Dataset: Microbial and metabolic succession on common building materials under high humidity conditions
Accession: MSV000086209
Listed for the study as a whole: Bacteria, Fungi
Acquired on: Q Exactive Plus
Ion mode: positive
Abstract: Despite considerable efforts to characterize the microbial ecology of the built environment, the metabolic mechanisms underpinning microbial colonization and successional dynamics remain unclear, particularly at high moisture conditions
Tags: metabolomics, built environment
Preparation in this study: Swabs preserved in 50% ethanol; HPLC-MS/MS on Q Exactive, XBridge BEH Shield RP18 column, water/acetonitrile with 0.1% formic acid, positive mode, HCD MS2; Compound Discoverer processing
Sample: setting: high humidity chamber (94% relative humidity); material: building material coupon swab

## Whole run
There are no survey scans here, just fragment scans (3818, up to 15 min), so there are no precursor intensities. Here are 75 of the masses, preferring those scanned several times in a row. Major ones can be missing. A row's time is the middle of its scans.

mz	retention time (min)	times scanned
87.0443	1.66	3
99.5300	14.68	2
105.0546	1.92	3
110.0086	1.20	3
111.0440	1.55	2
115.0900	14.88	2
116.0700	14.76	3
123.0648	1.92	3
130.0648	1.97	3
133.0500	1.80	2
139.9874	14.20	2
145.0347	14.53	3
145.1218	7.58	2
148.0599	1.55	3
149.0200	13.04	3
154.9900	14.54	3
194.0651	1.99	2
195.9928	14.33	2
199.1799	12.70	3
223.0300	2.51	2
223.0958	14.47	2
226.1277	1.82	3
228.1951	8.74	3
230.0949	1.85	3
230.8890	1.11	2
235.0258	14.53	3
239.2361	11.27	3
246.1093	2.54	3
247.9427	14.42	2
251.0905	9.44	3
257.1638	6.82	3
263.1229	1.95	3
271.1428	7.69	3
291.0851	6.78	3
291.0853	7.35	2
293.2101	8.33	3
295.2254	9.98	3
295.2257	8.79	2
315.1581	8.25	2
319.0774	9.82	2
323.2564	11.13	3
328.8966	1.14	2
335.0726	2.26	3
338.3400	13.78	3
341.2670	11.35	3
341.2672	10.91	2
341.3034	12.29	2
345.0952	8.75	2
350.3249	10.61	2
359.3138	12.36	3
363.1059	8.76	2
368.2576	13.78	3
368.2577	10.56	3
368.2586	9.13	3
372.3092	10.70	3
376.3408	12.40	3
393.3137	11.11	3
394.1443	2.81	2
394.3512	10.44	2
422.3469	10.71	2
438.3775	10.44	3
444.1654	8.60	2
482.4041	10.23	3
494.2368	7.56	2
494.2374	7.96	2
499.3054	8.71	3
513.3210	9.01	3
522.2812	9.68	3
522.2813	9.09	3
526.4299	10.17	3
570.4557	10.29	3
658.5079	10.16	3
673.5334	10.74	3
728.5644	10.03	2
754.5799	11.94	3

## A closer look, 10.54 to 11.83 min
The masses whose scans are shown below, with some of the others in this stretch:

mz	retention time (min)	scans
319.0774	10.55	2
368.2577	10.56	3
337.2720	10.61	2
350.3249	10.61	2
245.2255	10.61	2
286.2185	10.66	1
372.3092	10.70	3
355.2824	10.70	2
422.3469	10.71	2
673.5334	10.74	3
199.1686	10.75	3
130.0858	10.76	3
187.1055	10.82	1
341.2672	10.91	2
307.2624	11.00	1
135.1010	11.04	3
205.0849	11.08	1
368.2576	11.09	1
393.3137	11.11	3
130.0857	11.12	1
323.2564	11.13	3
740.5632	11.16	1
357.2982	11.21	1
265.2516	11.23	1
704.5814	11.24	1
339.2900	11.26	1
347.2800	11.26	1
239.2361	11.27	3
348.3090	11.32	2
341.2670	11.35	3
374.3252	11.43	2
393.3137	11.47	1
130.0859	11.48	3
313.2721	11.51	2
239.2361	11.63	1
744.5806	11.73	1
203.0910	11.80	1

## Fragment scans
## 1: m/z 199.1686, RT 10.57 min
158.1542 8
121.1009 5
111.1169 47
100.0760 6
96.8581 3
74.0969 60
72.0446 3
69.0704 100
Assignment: C12H23O2+; most likely C12H22O2 as [M+H]+. No structure assigned.
Assigned peaks:
- 69.0704 C5H9+ (loss of C7H14O2)
- 111.1169 C8H15+ (loss of C4H8O2)
- 121.1009 C9H13+

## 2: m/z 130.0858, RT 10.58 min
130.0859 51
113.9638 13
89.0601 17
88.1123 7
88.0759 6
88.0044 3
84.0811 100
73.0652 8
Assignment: C6H12NO2+; most likely C6H11NO2 as [M+H]+. No structure assigned.
Assigned peaks:
- 73.0652 C4H9O+ (loss of C2H3NO)
- 84.0811 C5H10N+ (loss of CH2O2)
- 88.0759 C4H10NO+ (loss of C2H2O)
- 89.0601 C4H9O2+ (loss of C2H3N)
- 130.0859 C6H12NO2+ precursor
Ranked candidates for C6H11NO2 [M+H]+:
- 0.19 Pipecolic acid, O=C(O)C1CCCCN1
- 0.07 cycloleucine, NC1(C(=O)O)CCCC1
- 0.04 N-Methyl-L-proline, CN1CCCC1C(=O)O
- 0.04 2-iminohexanoic acid, CCCCC(=N)C(=O)O
- 0.66 other

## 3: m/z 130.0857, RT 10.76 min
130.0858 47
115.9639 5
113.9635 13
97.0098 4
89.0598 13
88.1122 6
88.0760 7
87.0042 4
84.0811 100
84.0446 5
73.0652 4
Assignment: C6H12NO2+; most likely C6H11NO2 as [M+H]+. No structure assigned.
Assigned peaks:
- 73.0652 C4H9O+ (loss of C2H3NO)
- 84.0446 C4H6NO+ (loss of C2H6O)
- 84.0811 C5H10N+ (loss of CH2O2)
- 88.0760 C4H10NO+ (loss of C2H2O)
- 89.0598 C4H9O2+ (loss of C2H3N)
- 130.0858 C6H12NO2+ precursor
Ranked candidates for C6H11NO2 [M+H]+:
- 0.19 Pipecolic acid, O=C(O)C1CCCCN1
- 0.07 cycloleucine, NC1(C(=O)O)CCCC1
- 0.04 N-Methyl-L-proline, CN1CCCC1C(=O)O
- 0.04 2-iminohexanoic acid, CCCCC(=N)C(=O)O
- 0.66 other

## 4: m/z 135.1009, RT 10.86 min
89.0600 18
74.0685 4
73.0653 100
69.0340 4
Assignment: Ion formula C6H15O3+; adduct and structure open. Class: Organooxygen compounds.
Assigned peaks:
- 69.0340 C4H5O+
- 73.0653 C4H9O+ (loss of C2H6O2)
- 89.0600 C4H9O2+ (loss of C2H6O)

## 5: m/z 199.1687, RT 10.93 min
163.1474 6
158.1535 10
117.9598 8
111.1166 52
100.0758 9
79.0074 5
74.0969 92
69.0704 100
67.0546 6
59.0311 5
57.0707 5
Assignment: C12H23O2+; most likely C12H22O2 as [M+H]+. No structure assigned.
Assigned peaks:
- 57.0707 C4H9+ (loss of C8H14O2)
- 67.0546 C5H7+ (loss of C7H16O2)
- 69.0704 C5H9+ (loss of C7H14O2)
- 111.1166 C8H15+ (loss of C4H8O2)
- 163.1474 C12H19+ (loss of 2 H2O)

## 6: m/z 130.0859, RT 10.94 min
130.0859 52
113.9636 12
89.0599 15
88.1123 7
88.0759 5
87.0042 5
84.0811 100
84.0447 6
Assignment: C6H12NO2+; most likely C6H11NO2 as [M+H]+. No structure assigned.
Assigned peaks:
- 84.0447 C4H6NO+ (loss of C2H6O)
- 84.0811 C5H10N+ (loss of CH2O2)
- 88.0759 C4H10NO+ (loss of C2H2O)
- 89.0599 C4H9O2+ (loss of C2H3N)
- 130.0859 C6H12NO2+ precursor

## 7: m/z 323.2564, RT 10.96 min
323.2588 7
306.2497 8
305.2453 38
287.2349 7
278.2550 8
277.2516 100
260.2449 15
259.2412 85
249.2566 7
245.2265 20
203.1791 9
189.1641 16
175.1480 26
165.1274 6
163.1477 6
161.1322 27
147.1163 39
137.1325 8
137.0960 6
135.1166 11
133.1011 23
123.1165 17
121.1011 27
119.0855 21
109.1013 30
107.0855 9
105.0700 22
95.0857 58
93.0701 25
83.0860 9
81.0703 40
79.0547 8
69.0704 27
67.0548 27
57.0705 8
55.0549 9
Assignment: Ion formula C20H35O3+; adduct and structure open.
Assigned peaks:
- 55.0549 C4H7+
- 57.0705 C4H9+
- 67.0548 C5H7+
- 69.0704 C5H9+
- 79.0547 C6H7+
- 81.0703 C6H9+
- 83.0860 C6H11+
- 93.0701 C7H9+
- 95.0857 C7H11+
- 105.0700 C8H9+
- 107.0855 C8H11+
- 109.1013 C8H13+
- 119.0855 C9H11+
- 121.1011 C9H13+
- 123.1165 C9H15+
- 133.1011 C10H13+ (loss of C10H22O3)
- 135.1166 C10H15+ (loss of C10H20O3)
- 137.0960 C9H13O+ (loss of C11H22O2)
- 137.1325 C10H17+ (loss of C10H18O3)
- 147.1163 C11H15+ (loss of C9H20O3)
- 161.1322 C12H17+ (loss of C8H18O3)
- 163.1477 C12H19+ (loss of C8H16O3)
- 165.1274 C11H17O+ (loss of C9H18O2)
- 175.1480 C13H19+ (loss of C7H16O3)
- 189.1641 C14H21+ (loss of C6H14O3)
- 203.1791 C15H23+ (loss of C5H12O3)
- 245.2265 C18H29+ (loss of C2H6O3)
- 249.2566 C18H33+ (loss of C2H2O3)
- 259.2412 C19H31+ (loss of CH2O2 + H2O)
- 277.2516 C19H33O+ (loss of CH2O2)
- 287.2349 C20H31O+ (loss of 2 H2O)
- 305.2453 C20H33O2+ (loss of H2O)
- 323.2588 C20H35O3+ precursor

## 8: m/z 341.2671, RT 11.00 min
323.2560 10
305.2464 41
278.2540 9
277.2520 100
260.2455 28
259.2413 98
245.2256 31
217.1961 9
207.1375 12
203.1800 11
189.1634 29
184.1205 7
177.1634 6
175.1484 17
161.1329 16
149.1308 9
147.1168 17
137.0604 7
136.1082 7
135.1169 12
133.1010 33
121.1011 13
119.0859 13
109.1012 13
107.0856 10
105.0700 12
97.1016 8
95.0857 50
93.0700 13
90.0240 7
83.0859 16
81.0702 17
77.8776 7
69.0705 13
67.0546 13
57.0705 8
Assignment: C20H37O4+; most likely C20H36O4 as [M+H]+. No structure assigned.
Assigned peaks:
- 57.0705 C4H9+
- 67.0546 C5H7+
- 69.0705 C5H9+
- 81.0702 C6H9+
- 83.0859 C6H11+
- 93.0700 C7H9+
- 95.0857 C7H11+
- 97.1016 C7H13+
- 105.0700 C8H9+
- 107.0856 C8H11+
- 109.1012 C8H13+
- 119.0859 C9H11+
- 121.1011 C9H13+
- 133.1010 C10H13+
- 135.1169 C10H15+
- 137.0604 C8H9O2+
- 147.1168 C11H15+
- 161.1329 C12H17+
- 175.1484 C13H19+
- 177.1634 C13H21+ (loss of C7H16O4)
- 245.2256 C18H29+
- 259.2413 C19H31+
- 277.2520 C19H33O+ (loss of CH2O2 + H2O)
- 305.2464 C20H33O2+ (loss of 2 H2O)
- 323.2560 C20H35O3+ (loss of H2O)

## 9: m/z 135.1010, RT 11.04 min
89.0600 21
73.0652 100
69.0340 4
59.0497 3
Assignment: Ion formula C6H15O3+; adduct and structure open. Class: Organooxygen compounds.
Assigned peaks:
- 73.0652 C4H9O+ (loss of C2H6O2)
- 89.0600 C4H9O2+ (loss of C2H6O)

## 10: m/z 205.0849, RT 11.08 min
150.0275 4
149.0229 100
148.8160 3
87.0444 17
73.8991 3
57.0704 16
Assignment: Ion formula C12H13O3+; adduct and structure open.
Assigned peaks:
- 57.0704 C4H9+ (loss of C8H4O3)
- 87.0444 C4H7O2+ (loss of C8H6O)
- 149.0229 C8H5O3+ (loss of C4H8)

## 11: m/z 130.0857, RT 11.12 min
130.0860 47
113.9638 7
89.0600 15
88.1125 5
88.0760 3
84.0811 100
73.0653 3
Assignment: C6H12NO2+; most likely C6H11NO2 as [M+H]+. No structure assigned.
Assigned peaks:
- 84.0811 C5H10N+ (loss of CH2O2)
- 89.0600 C4H9O2+ (loss of C2H3N)
- 130.0860 C6H12NO2+ precursor

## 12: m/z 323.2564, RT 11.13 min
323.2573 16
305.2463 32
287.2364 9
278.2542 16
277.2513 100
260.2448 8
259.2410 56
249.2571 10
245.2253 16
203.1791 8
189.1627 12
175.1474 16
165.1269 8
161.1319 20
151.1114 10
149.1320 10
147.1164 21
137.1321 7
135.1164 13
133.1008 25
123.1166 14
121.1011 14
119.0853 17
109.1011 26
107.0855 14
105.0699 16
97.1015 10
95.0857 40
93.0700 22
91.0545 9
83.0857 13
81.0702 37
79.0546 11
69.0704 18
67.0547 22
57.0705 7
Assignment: Ion formula C20H35O3+; adduct and structure open.
Assigned peaks:
- 57.0705 C4H9+
- 67.0547 C5H7+
- 69.0704 C5H9+
- 79.0546 C6H7+
- 81.0702 C6H9+
- 83.0857 C6H11+
- 91.0545 C7H7+
- 93.0700 C7H9+
- 95.0857 C7H11+
- 97.1015 C7H13+
- 105.0699 C8H9+
- 107.0855 C8H11+
- 109.1011 C8H13+
- 119.0853 C9H11+
- 121.1011 C9H13+
- 123.1166 C9H15+
- 133.1008 C10H13+ (loss of C10H22O3)
- 135.1164 C10H15+ (loss of C10H20O3)
- 137.1321 C10H17+ (loss of C10H18O3)
- 147.1164 C11H15+ (loss of C9H20O3)
- 149.1320 C11H17+ (loss of C9H18O3)
- 151.1114 C10H15O+ (loss of C10H20O2)
- 161.1319 C12H17+ (loss of C8H18O3)
- 165.1269 C11H17O+ (loss of C9H18O2)
- 175.1474 C13H19+ (loss of C7H16O3)
- 189.1627 C14H21+ (loss of C6H14O3)
- 203.1791 C15H23+ (loss of C5H12O3)
- 245.2253 C18H29+ (loss of C2H6O3)
- 249.2571 C18H33+ (loss of C2H2O3)
- 259.2410 C19H31+ (loss of CH2O2 + H2O)
- 277.2513 C19H33O+ (loss of CH2O2)
- 287.2364 C20H31O+ (loss of 2 H2O)
- 305.2463 C20H33O2+ (loss of H2O)
- 323.2573 C20H35O3+ precursor

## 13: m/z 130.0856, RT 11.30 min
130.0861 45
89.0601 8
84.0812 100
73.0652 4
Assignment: C6H12NO2+; most likely C6H11NO2 as [M+H]+. No structure assigned.
Assigned peaks:
- 73.0652 C4H9O+ (loss of C2H3NO)
- 84.0812 C5H10N+ (loss of CH2O2)
- 89.0601 C4H9O2+ (loss of C2H3N)
- 130.0861 C6H12NO2+ precursor

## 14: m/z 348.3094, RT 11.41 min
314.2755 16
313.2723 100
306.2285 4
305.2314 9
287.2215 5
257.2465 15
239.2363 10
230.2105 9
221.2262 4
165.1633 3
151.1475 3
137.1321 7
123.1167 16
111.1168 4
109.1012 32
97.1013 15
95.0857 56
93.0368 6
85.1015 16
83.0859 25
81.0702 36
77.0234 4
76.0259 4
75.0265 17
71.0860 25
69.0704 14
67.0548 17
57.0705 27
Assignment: Level 3: C19H38O4 | [M+NH4]+ | MG 16:0 or isomer. The spectrum gives chain length, not branching or attachment site.
Assigned peaks:
- 71.0860 C5H11+
- 81.0702 C6H9+
- 83.0859 C6H11+
- 85.1015 C6H13+
- 95.0857 C7H11+
- 97.1013 C7H13+
- 109.1012 C8H13+
- 111.1168 C8H15+
- 123.1167 C9H15+
- 137.1321 C10H17+
- 151.1475 C11H19+
- 165.1633 C12H21+
- 239.2363 C16H31O+
- 257.2465 C16H33O2+ (loss of C3H9NO2)
- 313.2723 C19H37O3+ (loss of H2O + NH3)

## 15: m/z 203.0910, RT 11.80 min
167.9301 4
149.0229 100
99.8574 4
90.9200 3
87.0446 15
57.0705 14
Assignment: Fragments with one fitting formula: 87.0446 C4H7O2+, 57.0705 C4H9+.

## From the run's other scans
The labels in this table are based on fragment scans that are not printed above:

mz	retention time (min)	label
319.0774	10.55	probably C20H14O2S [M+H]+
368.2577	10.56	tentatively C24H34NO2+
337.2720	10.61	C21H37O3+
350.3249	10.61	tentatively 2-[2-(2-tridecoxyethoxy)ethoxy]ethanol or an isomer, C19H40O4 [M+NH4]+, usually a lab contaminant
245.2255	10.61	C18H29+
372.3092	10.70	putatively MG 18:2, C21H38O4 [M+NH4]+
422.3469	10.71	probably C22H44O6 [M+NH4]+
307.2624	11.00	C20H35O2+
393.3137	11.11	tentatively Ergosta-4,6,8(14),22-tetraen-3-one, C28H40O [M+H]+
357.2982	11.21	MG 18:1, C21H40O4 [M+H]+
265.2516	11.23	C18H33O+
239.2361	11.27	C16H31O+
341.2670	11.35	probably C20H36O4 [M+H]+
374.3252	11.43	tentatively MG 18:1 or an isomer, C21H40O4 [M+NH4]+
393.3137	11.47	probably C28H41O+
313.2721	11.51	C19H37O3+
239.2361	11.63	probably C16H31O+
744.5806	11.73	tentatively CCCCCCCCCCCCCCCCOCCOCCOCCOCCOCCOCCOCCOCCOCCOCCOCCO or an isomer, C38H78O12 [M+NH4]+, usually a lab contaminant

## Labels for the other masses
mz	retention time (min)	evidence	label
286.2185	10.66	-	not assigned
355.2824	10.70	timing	probably [M+H]+ of the molecule that gives 372.3092 (putatively MG 18:2)
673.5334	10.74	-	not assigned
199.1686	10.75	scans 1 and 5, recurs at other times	probably C12H22O2 [M+H]+ (perhaps background, or a peak's tail)
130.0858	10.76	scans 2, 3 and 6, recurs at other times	probably C6H11NO2 [M+H]+ (perhaps background, or a peak's tail)
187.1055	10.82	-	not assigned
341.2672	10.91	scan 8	probably C20H36O4 [M+H]+
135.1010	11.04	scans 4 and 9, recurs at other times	C6H15O3+ (perhaps background, or a peak's tail)
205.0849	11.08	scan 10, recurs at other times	C12H13O3+ (perhaps background, or a peak's tail)
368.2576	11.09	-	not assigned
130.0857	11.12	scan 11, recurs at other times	probably C6H11NO2 [M+H]+ (perhaps background, or a peak's tail)
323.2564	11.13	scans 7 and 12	C20H35O3+
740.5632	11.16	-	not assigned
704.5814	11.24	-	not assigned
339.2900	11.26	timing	probably [M+H-H2O]+ of the molecule that gives 357.2982 (MG 18:1)
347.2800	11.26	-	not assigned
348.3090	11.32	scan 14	tentatively MG 16:0 or an isomer, C19H38O4 [M+NH4]+
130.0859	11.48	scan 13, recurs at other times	probably C6H11NO2 [M+H]+ (perhaps background, or a peak's tail)
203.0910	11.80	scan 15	not assigned

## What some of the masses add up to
- At 10.70 min, 2 masses probably come from one molecule, putatively MG 18:2 (C21H38O4): 372.3092 [M+NH4]+ and 355.2824 [M+H]+.
- At 11.21 min, 2 masses probably come from one molecule, MG 18:1 (C21H40O4): 357.2982 [M+H]+ and 339.2900 [M+H-H2O]+.